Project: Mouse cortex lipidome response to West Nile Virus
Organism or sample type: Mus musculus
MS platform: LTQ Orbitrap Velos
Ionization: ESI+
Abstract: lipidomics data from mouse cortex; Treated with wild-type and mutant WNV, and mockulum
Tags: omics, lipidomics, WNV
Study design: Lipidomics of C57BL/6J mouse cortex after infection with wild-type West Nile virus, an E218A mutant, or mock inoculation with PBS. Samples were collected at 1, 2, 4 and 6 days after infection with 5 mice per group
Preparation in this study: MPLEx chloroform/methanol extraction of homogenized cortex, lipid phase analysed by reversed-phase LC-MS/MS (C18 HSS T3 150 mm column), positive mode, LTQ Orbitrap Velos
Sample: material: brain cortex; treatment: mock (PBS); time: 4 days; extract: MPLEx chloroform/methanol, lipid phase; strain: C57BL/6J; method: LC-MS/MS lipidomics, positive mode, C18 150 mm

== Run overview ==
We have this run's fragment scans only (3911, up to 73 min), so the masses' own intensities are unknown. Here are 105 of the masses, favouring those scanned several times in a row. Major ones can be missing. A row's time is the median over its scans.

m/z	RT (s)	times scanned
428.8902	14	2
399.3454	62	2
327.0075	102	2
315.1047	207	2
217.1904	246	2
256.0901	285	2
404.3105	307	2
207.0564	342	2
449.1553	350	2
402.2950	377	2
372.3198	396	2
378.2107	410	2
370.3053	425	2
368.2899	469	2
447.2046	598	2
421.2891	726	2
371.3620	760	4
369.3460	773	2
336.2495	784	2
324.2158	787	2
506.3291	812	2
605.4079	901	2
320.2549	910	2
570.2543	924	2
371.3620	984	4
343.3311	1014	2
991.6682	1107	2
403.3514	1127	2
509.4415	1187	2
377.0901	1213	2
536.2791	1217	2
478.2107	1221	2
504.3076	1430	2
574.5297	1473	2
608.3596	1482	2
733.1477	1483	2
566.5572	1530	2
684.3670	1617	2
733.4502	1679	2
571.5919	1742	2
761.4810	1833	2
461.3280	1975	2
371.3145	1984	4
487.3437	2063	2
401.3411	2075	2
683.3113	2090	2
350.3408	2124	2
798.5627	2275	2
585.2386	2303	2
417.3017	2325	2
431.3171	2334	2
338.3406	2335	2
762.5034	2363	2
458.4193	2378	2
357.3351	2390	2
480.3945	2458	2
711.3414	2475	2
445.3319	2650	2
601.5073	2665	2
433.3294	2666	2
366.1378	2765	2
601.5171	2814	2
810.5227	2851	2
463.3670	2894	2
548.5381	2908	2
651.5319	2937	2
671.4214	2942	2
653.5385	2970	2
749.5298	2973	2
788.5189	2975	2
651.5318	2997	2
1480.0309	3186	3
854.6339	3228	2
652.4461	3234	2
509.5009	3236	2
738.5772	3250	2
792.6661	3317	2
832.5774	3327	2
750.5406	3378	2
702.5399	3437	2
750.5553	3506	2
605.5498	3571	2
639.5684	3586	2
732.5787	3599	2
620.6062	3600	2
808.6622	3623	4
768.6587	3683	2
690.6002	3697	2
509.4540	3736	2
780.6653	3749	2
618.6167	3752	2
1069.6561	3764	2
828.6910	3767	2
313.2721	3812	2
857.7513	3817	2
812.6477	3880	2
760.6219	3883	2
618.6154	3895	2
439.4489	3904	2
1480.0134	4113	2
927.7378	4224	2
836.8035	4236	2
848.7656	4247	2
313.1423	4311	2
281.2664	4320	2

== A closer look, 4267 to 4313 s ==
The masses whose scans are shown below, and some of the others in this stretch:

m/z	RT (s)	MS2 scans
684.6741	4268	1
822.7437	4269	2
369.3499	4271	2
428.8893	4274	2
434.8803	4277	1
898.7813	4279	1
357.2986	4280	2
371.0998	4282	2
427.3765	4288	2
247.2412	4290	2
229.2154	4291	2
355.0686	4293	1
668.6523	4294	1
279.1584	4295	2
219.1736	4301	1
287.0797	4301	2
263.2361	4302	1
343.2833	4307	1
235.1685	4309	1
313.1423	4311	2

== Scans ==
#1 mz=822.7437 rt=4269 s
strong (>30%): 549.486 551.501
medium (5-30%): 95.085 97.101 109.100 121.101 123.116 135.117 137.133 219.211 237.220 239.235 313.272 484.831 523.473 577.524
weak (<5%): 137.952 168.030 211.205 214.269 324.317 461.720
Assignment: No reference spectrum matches. Formula: undetermined. By mass alone: 137.133 C10H17+, 135.117 C10H15+, 123.116 C9H15+, 121.101 C9H13+, 109.100 C8H13+, 97.101 C7H13+, 95.085 C7H11+.

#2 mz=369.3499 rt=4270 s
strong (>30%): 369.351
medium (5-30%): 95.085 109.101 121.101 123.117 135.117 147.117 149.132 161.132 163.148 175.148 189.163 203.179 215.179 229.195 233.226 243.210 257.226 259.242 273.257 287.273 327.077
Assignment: Ion formula C27H45+; adduct and structure open. Confidence 1.00. Class: Steroids and steroid derivatives.
Fragment ions:
- 95.085 C7H11+
- 109.101 C8H13+
- 121.101 C9H13+
- 123.117 C9H15+
- 135.117 C10H15+
- 147.117 C11H15+
- 149.132 C11H17+
- 161.132 C12H17+
- 163.148 C12H19+
- 175.148 C13H19+
- 189.163 C14H21+
- 203.179 C15H23+
- 215.179 C16H23+
- 229.195 C17H25+
- 233.226 C17H29+
- 243.210 C18H27+
- 257.226 C19H29+
- 259.242 C19H31+
- 273.257 C20H33+ (C7H12 lost)
- 287.273 C21H35+ (C6H10 lost)
- 369.351 precursor

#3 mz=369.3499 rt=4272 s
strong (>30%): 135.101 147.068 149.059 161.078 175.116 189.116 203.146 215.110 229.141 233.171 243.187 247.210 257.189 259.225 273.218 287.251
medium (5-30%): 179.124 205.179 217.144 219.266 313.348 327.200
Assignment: Ion formula C27H45+; adduct and structure open. This scan alone may not settle the call. Some main peaks are unassigned, so the spectrum may be mixed.

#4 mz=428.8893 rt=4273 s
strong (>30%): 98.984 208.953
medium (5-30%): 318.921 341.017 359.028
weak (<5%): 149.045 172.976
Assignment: [M+H]+ of C9H15Cl6O4P; probably Tris(1,3-dichloro-2-propyl) phosphate, O=P(OC(CCl)CCl)(OC(CCl)CCl)OC(CCl)CCl or a near isomer. Confidence 0.77. Class: Organic phosphoric acids and derivatives.
Possible structures for C9H15Cl6O4P [M+H]+ (probability):
- Tris(1,3-dichloro-2-propyl) phosphate, O=P(OC(CCl)CCl)(OC(CCl)CCl)OC(CCl)CCl: 40%
- other: 60%
Fragment ions:
- 208.953 C3H8Cl2O4P+

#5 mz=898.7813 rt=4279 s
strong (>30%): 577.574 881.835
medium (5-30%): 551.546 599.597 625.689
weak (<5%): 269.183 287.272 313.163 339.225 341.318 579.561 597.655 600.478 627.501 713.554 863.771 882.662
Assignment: Tentative composition C57H104NO6+.

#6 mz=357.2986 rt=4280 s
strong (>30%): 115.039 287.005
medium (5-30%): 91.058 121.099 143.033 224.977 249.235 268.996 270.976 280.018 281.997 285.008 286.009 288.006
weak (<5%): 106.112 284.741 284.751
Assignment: C21H41O4+; most likely C21H40O4 as [M+H]+. No structure assigned. Some main peaks are unassigned, so the spectrum may be mixed.

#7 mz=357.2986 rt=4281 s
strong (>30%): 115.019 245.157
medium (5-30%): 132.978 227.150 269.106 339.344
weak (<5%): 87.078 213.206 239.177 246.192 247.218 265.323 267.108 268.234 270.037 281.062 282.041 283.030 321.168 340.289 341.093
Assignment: Tentative composition C21H41O4+. This scan alone may not settle the call. Some main peaks are unassigned, so the spectrum may be mixed.

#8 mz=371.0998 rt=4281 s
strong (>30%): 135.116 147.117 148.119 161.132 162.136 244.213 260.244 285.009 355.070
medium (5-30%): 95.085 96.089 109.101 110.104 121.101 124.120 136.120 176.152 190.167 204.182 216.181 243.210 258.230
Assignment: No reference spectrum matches. Formula: undetermined. By mass alone: 161.132 C12H17+, 147.117 C11H15+, 135.116 C10H15+, 121.101 C9H13+, 109.101 C8H13+, 95.085 C7H11+.

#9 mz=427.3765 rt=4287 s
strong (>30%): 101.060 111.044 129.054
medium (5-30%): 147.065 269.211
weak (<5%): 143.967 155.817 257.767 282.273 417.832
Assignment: C26H51O4+; most likely C26H50O4 as [M+H]+. No structure assigned. Confidence 0.99. Class: Fatty Acyls.
Possible structures for C26H50O4 [M+H]+ (probability):
- bis(8-methylnonyl) hexanedioate, CC(C)CCCCCCCOC(=O)CCCCC(=O)OCCCCCCCC(C)C: 21%
- didecyl hexanedioate, CCCCCCCCCCOC(=O)CCCCC(=O)OCCCCCCCCCC: 8%
- bis(5-methyl-2-propan-2-ylhexyl) hexanedioate, CC(C)CCC(COC(=O)CCCCC(=O)OCC(CCC(C)C)C(C)C)C(C)C: 3%
- other: 68%
Fragment ions:
- 101.060 C5H9O2+
- 111.044 C6H7O2+
- 129.054 C6H9O3+
- 147.065 C6H11O4+
- 269.211 C16H29O3+

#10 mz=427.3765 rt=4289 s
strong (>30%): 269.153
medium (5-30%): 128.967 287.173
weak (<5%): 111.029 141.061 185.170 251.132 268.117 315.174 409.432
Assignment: Ion formula C26H51O4+; adduct and structure open. This scan alone may not settle the call. Some main peaks are unassigned, so the spectrum may be mixed.

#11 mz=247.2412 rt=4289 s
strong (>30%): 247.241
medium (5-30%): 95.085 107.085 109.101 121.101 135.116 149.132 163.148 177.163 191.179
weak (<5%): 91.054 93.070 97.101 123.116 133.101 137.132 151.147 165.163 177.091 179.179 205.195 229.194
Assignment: Ion formula C18H31+; adduct and structure open. Confidence 1.00.
Fragment ions:
- 93.070 C7H9+
- 95.085 C7H11+
- 97.101 C7H13+
- 107.085 C8H11+
- 109.101 C8H13+
- 121.101 C9H13+
- 123.116 C9H15+
- 135.116 C10H15+
- 137.132 C10H17+
- 149.132 C11H17+ (C7H14 lost)
- 151.147 C11H19+ (C7H12 lost)
- 163.148 C12H19+ (C6H12 lost)
- 165.163 C12H21+ (C6H10 lost)
- 177.163 C13H21+ (C5H10 lost)
- 191.179 C14H23+ (C4H8 lost)
- 205.195 C15H25+ (C3H6 lost)
- 247.241 precursor

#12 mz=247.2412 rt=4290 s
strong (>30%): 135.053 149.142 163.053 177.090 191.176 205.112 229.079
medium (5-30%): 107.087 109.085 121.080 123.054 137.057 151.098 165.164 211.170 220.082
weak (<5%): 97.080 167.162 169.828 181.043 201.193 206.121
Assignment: Ion formula C18H31+; adduct and structure open. This scan alone may not settle the call. Some main peaks are unassigned, so the spectrum may be mixed.

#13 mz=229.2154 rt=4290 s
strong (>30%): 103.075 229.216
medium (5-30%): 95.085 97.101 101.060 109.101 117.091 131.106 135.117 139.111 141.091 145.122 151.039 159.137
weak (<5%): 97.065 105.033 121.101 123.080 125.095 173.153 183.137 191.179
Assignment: C14H29O2+; most likely C14H28O2 as [M+H]+. No structure assigned. Confidence 0.95. Class: Fatty Acyls.
Fragment ions:
- 95.085 C7H11+
- 97.065 C6H9O+
- 97.101 C7H13+
- 101.060 C5H9O2+
- 103.075 C5H11O2+
- 109.101 C8H13+
- 117.091 C6H13O2+
- 121.101 C9H13+
- 125.095 C8H13O+
- 131.106 C7H15O2+ (C7H14 lost)
- 145.122 C8H17O2+ (C6H12 lost)
- 159.137 C9H19O2+ (C5H10 lost)
- 173.153 C10H21O2+ (C4H8 lost)
- 229.216 precursor

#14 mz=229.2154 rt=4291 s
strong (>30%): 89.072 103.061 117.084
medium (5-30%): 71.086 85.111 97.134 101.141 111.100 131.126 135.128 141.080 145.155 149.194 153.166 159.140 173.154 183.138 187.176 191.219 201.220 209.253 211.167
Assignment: Tentative composition C14H29O2+. Some main peaks are unassigned, so the spectrum may be mixed.

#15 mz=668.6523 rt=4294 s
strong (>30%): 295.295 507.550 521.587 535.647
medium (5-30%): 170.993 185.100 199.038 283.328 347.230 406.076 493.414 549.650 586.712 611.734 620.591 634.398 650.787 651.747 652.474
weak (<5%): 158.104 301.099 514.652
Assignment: Tentative composition C42H86NO4+. Some main peaks are unassigned, so the spectrum may be mixed.

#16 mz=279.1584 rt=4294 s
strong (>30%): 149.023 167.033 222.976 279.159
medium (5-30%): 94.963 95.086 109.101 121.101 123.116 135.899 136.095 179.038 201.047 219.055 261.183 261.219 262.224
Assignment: C16H23O4+; most likely C16H22O4 as [M+H]+. No structure assigned. Confidence 0.80. Class: Benzene and substituted derivatives.
Fragment ions:
- 95.086 C7H11+
- 109.101 C8H13+
- 121.101 C9H13+
- 123.116 C9H15+
- 149.023 C8H5O3+
- 167.033 C8H7O4+
- 279.159 precursor

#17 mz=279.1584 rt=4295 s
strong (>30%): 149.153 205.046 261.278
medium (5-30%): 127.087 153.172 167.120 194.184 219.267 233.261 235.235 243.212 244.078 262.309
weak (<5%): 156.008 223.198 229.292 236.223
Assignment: Ion formula C16H23O4+; adduct and structure open. This scan alone may not settle the call. Some main peaks are unassigned, so the spectrum may be mixed.

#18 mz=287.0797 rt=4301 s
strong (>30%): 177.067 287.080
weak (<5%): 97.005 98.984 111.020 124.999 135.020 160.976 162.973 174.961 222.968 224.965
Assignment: Tentative composition C9H21O6P2+. Confidence 0.67.
Possible structures for C9H20O6P2 [M+H]+ (probability):
- CCC1(COP(C)(=O)OC)COP(C)(=O)OC1: 29%
- other: 71%
Fragment ions:
- 97.005 CH6O3P+
- 177.067 C7H14O3P+
- 287.080 precursor

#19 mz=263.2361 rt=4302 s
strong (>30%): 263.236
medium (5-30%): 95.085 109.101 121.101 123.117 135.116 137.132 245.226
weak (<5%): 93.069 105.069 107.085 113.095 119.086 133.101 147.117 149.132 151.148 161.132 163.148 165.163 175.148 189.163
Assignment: Ion formula C18H31O+; adduct and structure open. Confidence 1.00. Class: Fatty Acyls.
Fragment ions:
- 93.069 C7H9+
- 95.085 C7H11+
- 105.069 C8H9+
- 107.085 C8H11+
- 109.101 C8H13+
- 113.095 C7H13O+
- 119.086 C9H11+
- 121.101 C9H13+
- 123.117 C9H15+
- 133.101 C10H13+
- 135.116 C10H15+
- 137.132 C10H17+
- 147.117 C11H15+
- 149.132 C11H17+
- 151.148 C11H19+
- 161.132 C12H17+
- 163.148 C12H19+
- 165.163 C12H21+ (C6H10O lost)
- 175.148 C13H19+ (C5H12O lost)
- 189.163 C14H21+ (C4H10O lost)
- 245.226 C18H29+ (H2O lost)
- 263.236 precursor

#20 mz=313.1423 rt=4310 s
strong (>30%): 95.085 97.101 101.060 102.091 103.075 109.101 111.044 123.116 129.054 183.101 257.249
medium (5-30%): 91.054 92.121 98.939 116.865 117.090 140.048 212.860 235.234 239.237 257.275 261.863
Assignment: Tentative composition C19H21O4+. Confidence 0.75.
Possible structures for C19H20O4 [M+H]+ (probability):
- 3,9-diphenyl-2,4,8,10-tetraoxaspiro[5.5]undecane, c1ccc(C2OCC3(CO2)COC(c2ccccc2)OC3)cc1: 19%
- other: 81%
Fragment ions:
- 91.054 C7H7+
- 95.085 C7H11+
- 97.101 C7H13+
- 101.060 C5H9O2+
- 103.075 C5H11O2+
- 109.101 C8H13+
- 111.044 C6H7O2+
- 117.090 C6H13O2+
- 123.116 C9H15+
- 129.054 C6H9O3+
- 183.101 C10H15O3+

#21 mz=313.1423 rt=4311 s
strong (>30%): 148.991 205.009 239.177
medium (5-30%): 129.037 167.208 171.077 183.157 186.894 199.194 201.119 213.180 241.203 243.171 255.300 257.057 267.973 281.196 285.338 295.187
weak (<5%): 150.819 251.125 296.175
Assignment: Tentative composition C19H21O4+. This scan alone may not settle the call.

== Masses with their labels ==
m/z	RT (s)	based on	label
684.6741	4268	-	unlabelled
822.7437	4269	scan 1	unlabelled
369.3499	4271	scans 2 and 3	C27H45+
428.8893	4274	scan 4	likely Tris(1,3-dichloro-2-propyl) phosphate or an isomer, C9H15Cl6O4P [M+H]+, usually a lab contaminant
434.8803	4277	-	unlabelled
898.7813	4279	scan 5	tentatively C57H104NO6+
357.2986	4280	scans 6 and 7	probably C21H40O4 [M+H]+ (the spectrum may be mixed)
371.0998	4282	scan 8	unlabelled
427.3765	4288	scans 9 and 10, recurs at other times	probably C26H50O4 [M+H]+ (perhaps background, or a peak's tail)
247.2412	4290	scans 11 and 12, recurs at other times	C18H31+ (perhaps background, or a peak's tail)
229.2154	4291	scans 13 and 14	probably C14H28O2 [M+H]+
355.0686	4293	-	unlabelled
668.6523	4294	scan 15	tentatively C42H86NO4+ (the spectrum may be mixed)
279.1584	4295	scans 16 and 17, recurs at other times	probably C16H22O4 [M+H]+ (perhaps background, or a peak's tail)
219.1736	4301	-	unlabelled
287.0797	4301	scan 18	tentatively C9H21O6P2+
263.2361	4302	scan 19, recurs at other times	C18H31O+ (perhaps background, or a peak's tail)
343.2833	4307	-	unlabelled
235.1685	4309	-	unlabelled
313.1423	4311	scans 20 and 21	tentatively C19H21O4+